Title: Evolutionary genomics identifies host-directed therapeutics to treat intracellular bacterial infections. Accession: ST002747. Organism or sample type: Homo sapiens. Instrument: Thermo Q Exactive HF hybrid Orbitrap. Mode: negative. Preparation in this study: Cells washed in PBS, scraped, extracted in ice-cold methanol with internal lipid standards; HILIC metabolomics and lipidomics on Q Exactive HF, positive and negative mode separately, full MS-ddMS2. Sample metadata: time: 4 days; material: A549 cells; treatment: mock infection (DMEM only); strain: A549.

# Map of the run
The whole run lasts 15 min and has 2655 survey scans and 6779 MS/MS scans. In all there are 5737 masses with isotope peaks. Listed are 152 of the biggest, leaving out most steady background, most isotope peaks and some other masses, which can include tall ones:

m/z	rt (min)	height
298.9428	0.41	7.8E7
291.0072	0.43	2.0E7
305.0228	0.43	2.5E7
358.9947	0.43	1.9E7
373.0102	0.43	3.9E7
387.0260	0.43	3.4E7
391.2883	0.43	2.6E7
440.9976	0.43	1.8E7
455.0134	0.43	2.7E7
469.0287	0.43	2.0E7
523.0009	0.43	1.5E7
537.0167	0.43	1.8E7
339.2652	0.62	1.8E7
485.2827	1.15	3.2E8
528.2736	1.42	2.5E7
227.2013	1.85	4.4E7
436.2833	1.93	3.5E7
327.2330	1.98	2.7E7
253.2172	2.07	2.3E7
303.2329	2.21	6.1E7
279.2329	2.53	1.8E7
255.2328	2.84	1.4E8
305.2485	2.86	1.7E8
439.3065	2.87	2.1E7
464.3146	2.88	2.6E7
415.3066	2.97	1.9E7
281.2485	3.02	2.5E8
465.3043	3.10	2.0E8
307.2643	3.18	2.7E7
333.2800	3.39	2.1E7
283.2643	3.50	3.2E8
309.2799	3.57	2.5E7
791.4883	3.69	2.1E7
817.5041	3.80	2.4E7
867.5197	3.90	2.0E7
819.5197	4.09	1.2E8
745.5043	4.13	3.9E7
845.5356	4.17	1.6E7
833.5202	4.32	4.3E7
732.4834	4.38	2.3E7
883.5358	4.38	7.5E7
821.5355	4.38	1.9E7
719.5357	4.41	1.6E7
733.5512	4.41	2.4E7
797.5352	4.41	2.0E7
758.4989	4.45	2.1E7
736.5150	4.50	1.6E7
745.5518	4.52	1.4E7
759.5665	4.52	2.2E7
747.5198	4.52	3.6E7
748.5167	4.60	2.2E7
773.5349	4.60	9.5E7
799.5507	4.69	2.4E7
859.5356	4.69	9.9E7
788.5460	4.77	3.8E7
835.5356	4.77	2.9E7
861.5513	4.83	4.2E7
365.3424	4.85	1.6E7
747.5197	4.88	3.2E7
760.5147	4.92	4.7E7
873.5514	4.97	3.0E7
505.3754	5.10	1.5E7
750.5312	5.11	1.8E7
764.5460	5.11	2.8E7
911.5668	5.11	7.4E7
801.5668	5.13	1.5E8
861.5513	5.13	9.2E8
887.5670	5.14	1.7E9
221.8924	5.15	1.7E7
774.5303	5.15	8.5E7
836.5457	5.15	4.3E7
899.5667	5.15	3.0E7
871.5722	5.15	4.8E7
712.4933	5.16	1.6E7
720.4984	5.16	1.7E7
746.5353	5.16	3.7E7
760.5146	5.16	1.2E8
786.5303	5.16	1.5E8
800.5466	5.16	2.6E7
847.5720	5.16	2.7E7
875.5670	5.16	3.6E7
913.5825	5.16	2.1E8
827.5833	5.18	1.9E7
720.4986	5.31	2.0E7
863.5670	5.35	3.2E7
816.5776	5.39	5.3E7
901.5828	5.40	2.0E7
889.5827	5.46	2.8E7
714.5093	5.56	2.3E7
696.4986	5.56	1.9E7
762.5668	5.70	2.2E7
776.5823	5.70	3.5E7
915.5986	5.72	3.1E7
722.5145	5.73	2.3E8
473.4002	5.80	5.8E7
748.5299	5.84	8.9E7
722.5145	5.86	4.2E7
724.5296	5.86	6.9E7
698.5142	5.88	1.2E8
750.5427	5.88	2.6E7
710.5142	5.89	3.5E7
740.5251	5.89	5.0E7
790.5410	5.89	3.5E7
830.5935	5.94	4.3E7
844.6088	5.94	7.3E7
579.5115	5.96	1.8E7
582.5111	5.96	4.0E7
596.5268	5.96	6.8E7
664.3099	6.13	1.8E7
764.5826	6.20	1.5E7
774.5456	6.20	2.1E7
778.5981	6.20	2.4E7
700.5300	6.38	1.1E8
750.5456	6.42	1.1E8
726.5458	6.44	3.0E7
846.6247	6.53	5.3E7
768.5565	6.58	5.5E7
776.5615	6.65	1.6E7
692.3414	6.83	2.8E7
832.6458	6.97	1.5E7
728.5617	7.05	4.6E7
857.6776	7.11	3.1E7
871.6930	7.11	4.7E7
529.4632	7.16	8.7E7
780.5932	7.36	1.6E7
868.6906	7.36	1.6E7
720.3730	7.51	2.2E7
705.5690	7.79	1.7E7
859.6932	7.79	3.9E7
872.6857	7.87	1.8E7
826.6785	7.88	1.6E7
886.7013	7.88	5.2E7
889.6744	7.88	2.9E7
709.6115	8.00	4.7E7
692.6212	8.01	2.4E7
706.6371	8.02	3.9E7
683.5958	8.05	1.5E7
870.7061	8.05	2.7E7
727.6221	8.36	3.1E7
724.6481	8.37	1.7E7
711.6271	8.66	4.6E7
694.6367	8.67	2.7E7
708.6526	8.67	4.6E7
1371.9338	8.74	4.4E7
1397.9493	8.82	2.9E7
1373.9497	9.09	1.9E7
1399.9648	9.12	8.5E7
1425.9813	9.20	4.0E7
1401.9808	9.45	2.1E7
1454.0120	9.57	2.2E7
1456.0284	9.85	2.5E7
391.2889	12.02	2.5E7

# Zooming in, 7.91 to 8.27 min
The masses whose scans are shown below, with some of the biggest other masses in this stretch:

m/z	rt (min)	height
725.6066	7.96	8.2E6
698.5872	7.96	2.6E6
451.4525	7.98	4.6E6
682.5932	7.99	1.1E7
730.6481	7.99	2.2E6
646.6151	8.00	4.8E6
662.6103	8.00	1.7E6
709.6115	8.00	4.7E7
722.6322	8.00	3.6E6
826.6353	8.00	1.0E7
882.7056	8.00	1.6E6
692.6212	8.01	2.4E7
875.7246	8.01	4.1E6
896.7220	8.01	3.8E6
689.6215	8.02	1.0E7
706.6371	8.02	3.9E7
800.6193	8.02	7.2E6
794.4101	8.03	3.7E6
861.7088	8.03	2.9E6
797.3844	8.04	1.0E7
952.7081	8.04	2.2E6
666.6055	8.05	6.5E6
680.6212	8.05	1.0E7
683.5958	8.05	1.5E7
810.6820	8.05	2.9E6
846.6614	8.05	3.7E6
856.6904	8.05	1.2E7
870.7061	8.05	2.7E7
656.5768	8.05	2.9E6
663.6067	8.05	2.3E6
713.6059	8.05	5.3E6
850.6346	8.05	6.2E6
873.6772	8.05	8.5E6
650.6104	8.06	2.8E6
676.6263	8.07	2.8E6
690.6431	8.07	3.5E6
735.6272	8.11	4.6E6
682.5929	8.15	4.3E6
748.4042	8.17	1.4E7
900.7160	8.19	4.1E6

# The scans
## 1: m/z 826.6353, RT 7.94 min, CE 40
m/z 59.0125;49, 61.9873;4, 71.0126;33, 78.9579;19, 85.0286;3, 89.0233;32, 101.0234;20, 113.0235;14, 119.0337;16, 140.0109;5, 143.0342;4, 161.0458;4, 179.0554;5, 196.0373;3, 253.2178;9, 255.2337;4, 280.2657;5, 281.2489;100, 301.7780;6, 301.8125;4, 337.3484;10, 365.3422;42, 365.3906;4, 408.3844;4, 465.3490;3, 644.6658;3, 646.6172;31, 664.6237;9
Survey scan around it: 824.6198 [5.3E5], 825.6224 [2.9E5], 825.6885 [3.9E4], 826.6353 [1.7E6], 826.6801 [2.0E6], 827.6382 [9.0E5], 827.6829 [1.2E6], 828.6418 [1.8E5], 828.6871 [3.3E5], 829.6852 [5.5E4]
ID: A weak lead: PE 42:2, C47H90NO8P, [M-H]-. The spectrum may be mixed.
Annotated peaks:
89.0233: C3H5O3-
101.0234: C4H5O3-
113.0235: C5H5O3-
140.0109: C2H7NO4P-
253.2178: C16H29O2-
281.2489: C18H33O2-
365.3422: C24H45O2-
664.6237: C42H82NO4-

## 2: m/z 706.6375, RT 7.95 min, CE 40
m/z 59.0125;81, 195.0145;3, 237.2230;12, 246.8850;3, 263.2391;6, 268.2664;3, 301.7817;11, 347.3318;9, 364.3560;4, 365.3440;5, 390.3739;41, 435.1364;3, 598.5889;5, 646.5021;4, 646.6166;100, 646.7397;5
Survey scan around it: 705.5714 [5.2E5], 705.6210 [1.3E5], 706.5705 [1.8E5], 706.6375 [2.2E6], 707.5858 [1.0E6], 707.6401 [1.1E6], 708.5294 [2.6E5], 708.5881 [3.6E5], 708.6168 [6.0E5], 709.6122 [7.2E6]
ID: Ion formula C44H84NO5-; adduct and structure open.

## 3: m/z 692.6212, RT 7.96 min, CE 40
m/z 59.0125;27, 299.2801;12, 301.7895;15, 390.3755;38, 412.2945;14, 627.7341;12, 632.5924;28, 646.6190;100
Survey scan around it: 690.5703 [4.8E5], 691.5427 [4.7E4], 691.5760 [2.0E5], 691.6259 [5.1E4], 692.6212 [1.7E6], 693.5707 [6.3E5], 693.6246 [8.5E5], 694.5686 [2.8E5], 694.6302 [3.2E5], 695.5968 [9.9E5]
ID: Elutes with scan 2, and the two masses fit one molecule, C42H81NO3, as [M+CH3COO]- there and [M+HCOO]- here. So this ion is probably C43H82NO5-.

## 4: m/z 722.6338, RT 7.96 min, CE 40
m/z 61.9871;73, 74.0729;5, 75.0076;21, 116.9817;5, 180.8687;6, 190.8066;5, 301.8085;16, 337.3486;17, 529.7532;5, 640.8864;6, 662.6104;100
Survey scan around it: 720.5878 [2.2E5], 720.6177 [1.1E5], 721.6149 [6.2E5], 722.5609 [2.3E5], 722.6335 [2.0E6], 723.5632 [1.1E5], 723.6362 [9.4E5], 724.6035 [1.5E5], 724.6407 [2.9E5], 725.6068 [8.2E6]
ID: Tentative composition C44H84NO6-. This scan alone may not settle the call.

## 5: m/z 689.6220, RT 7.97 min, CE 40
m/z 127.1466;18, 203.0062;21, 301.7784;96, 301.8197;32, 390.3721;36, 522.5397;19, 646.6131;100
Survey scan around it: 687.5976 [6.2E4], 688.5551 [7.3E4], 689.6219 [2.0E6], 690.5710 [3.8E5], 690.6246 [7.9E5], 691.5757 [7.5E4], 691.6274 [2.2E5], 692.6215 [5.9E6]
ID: Reads as inorganic or metal-containing ion.

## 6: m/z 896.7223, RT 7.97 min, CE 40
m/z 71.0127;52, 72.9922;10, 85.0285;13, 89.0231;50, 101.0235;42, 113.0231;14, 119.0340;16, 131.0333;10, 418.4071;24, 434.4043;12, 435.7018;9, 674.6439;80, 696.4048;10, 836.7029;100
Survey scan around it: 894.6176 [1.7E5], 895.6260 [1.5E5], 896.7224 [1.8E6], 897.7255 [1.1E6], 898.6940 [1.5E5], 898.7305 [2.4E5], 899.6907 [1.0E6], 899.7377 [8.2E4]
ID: Ion formula C52H98NO10-; adduct and structure open.

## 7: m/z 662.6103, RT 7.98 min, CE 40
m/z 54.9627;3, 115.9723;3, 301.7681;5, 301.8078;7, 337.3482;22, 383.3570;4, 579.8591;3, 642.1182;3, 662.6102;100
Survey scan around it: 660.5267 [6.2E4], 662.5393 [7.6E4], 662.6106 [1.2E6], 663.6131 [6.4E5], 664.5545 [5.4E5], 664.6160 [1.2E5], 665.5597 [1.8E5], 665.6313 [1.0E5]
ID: Comes out with scan 4, which has this ion among its fragments, so it may be a piece broken off in the ion source. Without that clue: Tentative composition C42H80NO4-. This scan alone may not settle the call.

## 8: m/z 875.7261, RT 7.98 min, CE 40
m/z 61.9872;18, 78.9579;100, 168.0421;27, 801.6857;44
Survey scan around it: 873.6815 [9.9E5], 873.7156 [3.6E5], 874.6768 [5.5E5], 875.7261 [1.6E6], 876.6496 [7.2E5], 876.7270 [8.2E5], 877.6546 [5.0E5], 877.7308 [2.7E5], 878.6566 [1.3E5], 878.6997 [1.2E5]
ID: Tentative composition C49H100N2O8P-.

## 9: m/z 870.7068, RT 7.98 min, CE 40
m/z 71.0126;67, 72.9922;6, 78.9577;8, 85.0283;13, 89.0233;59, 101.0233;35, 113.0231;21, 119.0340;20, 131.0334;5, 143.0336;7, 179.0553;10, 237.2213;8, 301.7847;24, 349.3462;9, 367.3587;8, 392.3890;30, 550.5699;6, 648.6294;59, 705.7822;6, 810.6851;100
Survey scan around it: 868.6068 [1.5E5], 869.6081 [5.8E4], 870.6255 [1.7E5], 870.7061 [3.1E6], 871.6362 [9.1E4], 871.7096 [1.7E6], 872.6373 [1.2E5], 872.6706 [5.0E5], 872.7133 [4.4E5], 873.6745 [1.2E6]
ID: Ion formula C50H96NO10-; adduct and structure open.

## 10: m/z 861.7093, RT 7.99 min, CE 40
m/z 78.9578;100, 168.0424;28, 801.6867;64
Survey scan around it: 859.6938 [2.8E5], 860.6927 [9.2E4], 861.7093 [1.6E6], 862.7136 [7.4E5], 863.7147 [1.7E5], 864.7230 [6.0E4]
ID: SM 42:0;O2, C47H97N2O6P, [M+HCOO]-; sphingomyelin by its class-specific fragments. Only the total of carbons and double bonds is known.
Annotated peaks:
168.0424: C4H11NO4P-
801.6867: C46H94N2O6P-

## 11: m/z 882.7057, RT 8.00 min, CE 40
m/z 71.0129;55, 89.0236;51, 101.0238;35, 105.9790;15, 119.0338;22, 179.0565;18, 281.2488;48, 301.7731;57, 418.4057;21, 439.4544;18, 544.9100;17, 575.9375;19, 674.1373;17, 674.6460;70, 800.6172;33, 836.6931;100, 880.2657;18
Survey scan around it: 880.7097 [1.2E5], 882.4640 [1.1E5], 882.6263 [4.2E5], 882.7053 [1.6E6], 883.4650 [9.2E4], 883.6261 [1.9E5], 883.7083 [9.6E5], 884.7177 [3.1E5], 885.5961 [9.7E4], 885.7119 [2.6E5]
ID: Tentative composition C51H96NO10-.
Annotated peaks:
71.0129: C3H3O2-
89.0236: C3H5O3-
101.0238: C4H5O3-
105.9790: CNO5-
179.0565: C6H11O6-
281.2488: C18H33O2-
418.4057: C28H52NO-
674.6460: C44H84NO3-
800.6172: C49H84O8-•

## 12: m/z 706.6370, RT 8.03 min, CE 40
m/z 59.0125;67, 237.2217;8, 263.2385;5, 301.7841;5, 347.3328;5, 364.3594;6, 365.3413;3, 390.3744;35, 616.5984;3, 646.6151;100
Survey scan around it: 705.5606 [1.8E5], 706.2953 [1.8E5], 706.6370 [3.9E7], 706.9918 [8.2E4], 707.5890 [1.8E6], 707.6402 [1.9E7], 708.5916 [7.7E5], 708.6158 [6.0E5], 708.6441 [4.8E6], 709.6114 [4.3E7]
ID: Ion formula C44H84NO5-; adduct and structure open. Likely class: Sphingolipids.
Annotated peaks:
237.2217: C16H29O-
263.2385: C18H31O-
390.3744: C26H48NO-
646.6151: C42H80NO3-

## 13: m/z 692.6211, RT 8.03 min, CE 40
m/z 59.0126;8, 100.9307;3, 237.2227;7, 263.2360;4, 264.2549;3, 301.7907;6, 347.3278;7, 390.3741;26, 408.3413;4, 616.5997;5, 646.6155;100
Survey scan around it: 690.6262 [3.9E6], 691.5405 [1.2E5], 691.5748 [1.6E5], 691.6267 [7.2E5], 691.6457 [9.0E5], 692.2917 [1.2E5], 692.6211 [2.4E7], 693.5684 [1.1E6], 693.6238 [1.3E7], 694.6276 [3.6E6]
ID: Elutes with scan 2, and the two masses fit one molecule, C42H81NO3, as [M+CH3COO]- there and [M+HCOO]- here. The ion is then C43H82NO5-.
Annotated peaks:
237.2227: C16H29O-
390.3741: C26H48NO-
646.6155: C42H80NO3-

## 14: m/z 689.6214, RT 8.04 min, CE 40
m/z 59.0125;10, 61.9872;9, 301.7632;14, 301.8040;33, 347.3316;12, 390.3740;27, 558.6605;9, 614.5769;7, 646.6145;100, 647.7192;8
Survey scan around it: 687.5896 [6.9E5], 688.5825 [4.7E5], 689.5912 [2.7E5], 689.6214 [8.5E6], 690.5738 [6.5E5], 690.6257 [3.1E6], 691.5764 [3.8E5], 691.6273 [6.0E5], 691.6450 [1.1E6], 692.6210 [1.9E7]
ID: Reads as inorganic or metal-containing ion. This scan alone may not settle the call.

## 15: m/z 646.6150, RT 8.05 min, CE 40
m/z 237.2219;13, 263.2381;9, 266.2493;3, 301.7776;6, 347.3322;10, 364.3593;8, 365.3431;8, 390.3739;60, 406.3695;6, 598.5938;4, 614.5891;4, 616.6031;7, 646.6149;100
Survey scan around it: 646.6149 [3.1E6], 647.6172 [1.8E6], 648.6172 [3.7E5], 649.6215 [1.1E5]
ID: Elutes with scan 2, and the two masses fit one molecule, C42H81NO3, as [M+CH3COO]- there and [M-H]- here. So this ion is probably C42H80NO3-.
Annotated peaks:
237.2219: C16H29O-
263.2381: C18H31O-
266.2493: C17H32NO-
347.3322: C24H43O-
364.3593: C24H46NO-
365.3431: C24H45O2-
390.3739: C26H48NO-
406.3695: C26H48NO2-
598.5938: C41H76NO-
614.5891: C41H76NO2-
616.6031: C41H78NO2-
646.6149: C42H80NO3- (precursor)

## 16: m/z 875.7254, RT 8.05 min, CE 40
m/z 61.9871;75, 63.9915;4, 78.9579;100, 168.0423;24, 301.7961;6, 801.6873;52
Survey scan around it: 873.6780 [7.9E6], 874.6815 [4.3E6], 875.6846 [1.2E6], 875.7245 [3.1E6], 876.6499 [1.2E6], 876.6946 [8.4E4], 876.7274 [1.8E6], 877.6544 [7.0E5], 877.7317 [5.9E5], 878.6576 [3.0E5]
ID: Comes out with scan 10, and the two masses fit one molecule, C47H97N2O6P, as [M+HCOO]- there and [M+CH3COO]- here. That would make the ion C49H100N2O8P-.

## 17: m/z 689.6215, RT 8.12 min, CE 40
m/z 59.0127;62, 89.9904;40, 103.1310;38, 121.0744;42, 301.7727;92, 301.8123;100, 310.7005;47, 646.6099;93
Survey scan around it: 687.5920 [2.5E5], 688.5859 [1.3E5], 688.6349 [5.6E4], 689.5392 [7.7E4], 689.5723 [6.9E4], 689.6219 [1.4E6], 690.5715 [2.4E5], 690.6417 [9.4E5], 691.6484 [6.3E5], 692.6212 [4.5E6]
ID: Reads as inorganic or metal-containing ion. This scan alone may not settle the call.

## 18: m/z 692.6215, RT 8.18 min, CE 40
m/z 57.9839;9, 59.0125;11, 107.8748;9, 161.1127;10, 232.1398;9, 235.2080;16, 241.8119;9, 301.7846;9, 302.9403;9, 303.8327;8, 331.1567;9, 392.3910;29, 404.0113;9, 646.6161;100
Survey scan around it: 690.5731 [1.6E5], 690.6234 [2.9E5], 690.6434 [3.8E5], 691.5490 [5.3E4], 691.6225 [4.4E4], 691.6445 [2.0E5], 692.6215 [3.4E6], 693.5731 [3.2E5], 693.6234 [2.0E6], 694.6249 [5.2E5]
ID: This mass peaks at the same time as that of scan 2, and together they fit one molecule, C42H81NO3, as [M+CH3COO]- there and [M+HCOO]- here. So this ion is probably C43H82NO5-.

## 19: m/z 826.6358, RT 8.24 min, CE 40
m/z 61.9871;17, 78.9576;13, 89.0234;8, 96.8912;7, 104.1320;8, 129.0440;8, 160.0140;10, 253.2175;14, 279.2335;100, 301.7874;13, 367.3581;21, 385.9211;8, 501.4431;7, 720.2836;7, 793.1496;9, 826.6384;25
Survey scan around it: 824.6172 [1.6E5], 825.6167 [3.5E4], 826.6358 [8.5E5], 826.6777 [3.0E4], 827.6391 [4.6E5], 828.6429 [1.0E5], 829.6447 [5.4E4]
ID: Ion formula C47H89NO8P-; adduct and structure open. Likely class: Glycerophospholipids. This scan alone may not settle the call.
Annotated peaks:
89.0234: C3H5O3-
253.2175: C16H29O2-
279.2335: C18H31O2-
367.3581: C24H47O2-
501.4431: C30H62O3P-
826.6384: C47H89NO8P- (precursor)

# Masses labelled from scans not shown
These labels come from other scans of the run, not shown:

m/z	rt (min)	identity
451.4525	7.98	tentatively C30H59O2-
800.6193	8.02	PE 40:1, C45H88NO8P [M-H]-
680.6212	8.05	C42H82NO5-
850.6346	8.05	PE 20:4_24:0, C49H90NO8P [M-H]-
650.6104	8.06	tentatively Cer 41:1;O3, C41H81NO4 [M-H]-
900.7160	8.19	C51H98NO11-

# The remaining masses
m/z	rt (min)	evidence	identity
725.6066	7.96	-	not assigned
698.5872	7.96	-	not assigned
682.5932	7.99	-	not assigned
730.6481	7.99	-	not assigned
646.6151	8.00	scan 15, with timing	probably [M-H]- of the molecule that gives 706.6371 (C42H81NO3)
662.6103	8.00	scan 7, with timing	C42H80NO4-, probably an in-source fragment of the molecule that gives 722.6322 (tentatively C44H84NO6-)
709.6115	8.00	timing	probably [M+NO3]- of the molecule that gives 706.6371 (C42H81NO3)
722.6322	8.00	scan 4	tentatively C44H84NO6-
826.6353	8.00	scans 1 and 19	tentatively PE 42:2, C47H90NO8P [M-H]- (the spectrum may be mixed)
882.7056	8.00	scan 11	tentatively C51H96NO10-
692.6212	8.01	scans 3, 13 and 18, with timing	probably [M+HCOO]- of the molecule that gives 706.6371 (C42H81NO3)
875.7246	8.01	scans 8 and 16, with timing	probably [M+CH3COO]- of the molecule that gives 861.7088 (SM 42:0;O2)
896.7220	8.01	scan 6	probably C52H98NO10-
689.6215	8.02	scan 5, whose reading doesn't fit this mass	not assigned
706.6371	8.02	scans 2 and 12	probably C44H84NO5-, which with 646.6151, 692.6212 and 709.6115 fits [M+CH3COO]- of C42H81NO3
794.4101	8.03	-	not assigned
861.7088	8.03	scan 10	SM 42:0;O2, C47H97N2O6P [M+HCOO]-
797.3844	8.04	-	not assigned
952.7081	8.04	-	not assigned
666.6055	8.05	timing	probably [M+HCOO]- of the molecule that gives 680.6212 (C40H79NO3)
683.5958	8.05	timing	probably [M+NO3]- of the molecule that gives 680.6212 (C40H79NO3)
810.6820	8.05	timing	probably [M-H]- of the molecule that gives 870.7061 (C48H93NO8)
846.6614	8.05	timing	probably [M+Cl]- of the molecule that gives 870.7061 (C48H93NO8)
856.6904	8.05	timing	probably [M+HCOO]- of the molecule that gives 870.7061 (C48H93NO8)
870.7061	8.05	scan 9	probably C50H96NO10-, which with 810.6820, 856.6904, 846.6614 and 873.6772 fits [M+CH3COO]- of C48H93NO8
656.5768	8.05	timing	probably [M+Cl]- of the molecule that gives 680.6212 (C40H79NO3)
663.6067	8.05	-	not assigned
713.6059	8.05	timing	probably [M+NO3]- of the molecule that gives 650.6104 (tentatively Cer 41:1;O3)
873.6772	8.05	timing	probably [M+NO3]- of the molecule that gives 870.7061 (C48H93NO8)
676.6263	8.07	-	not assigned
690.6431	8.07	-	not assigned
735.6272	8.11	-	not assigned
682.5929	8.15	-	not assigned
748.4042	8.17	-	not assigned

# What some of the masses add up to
- At 8.02 min, 4 masses probably come from one molecule, C42H81NO3: 706.6371 [M+CH3COO]-, 646.6151 [M-H]-, 692.6212 [M+HCOO]- and 709.6115 [M+NO3]-.
- At 8.03 min, 2 masses probably come from one molecule, SM 42:0;O2 (C47H97N2O6P): 861.7088 [M+HCOO]- and 875.7246 [M+CH3COO]-.
- At 8.05 min, 5 masses probably come from one molecule, C48H93NO8: 870.7061 [M+CH3COO]-, 810.6820 [M-H]-, 856.6904 [M+HCOO]-, 846.6614 [M+Cl]- and 873.6772 [M+NO3]-.
- At 8.05 min, 4 masses probably come from one molecule, C40H79NO3: 680.6212 [M+CH3COO]-, 666.6055 [M+HCOO]-, 656.5768 [M+Cl]- and 683.5958 [M+NO3]-.
- At 8.06 min, 2 masses probably come from one molecule, tentatively Cer 41:1;O3 (C41H81NO4): 650.6104 [M-H]- and 713.6059 [M+NO3]-.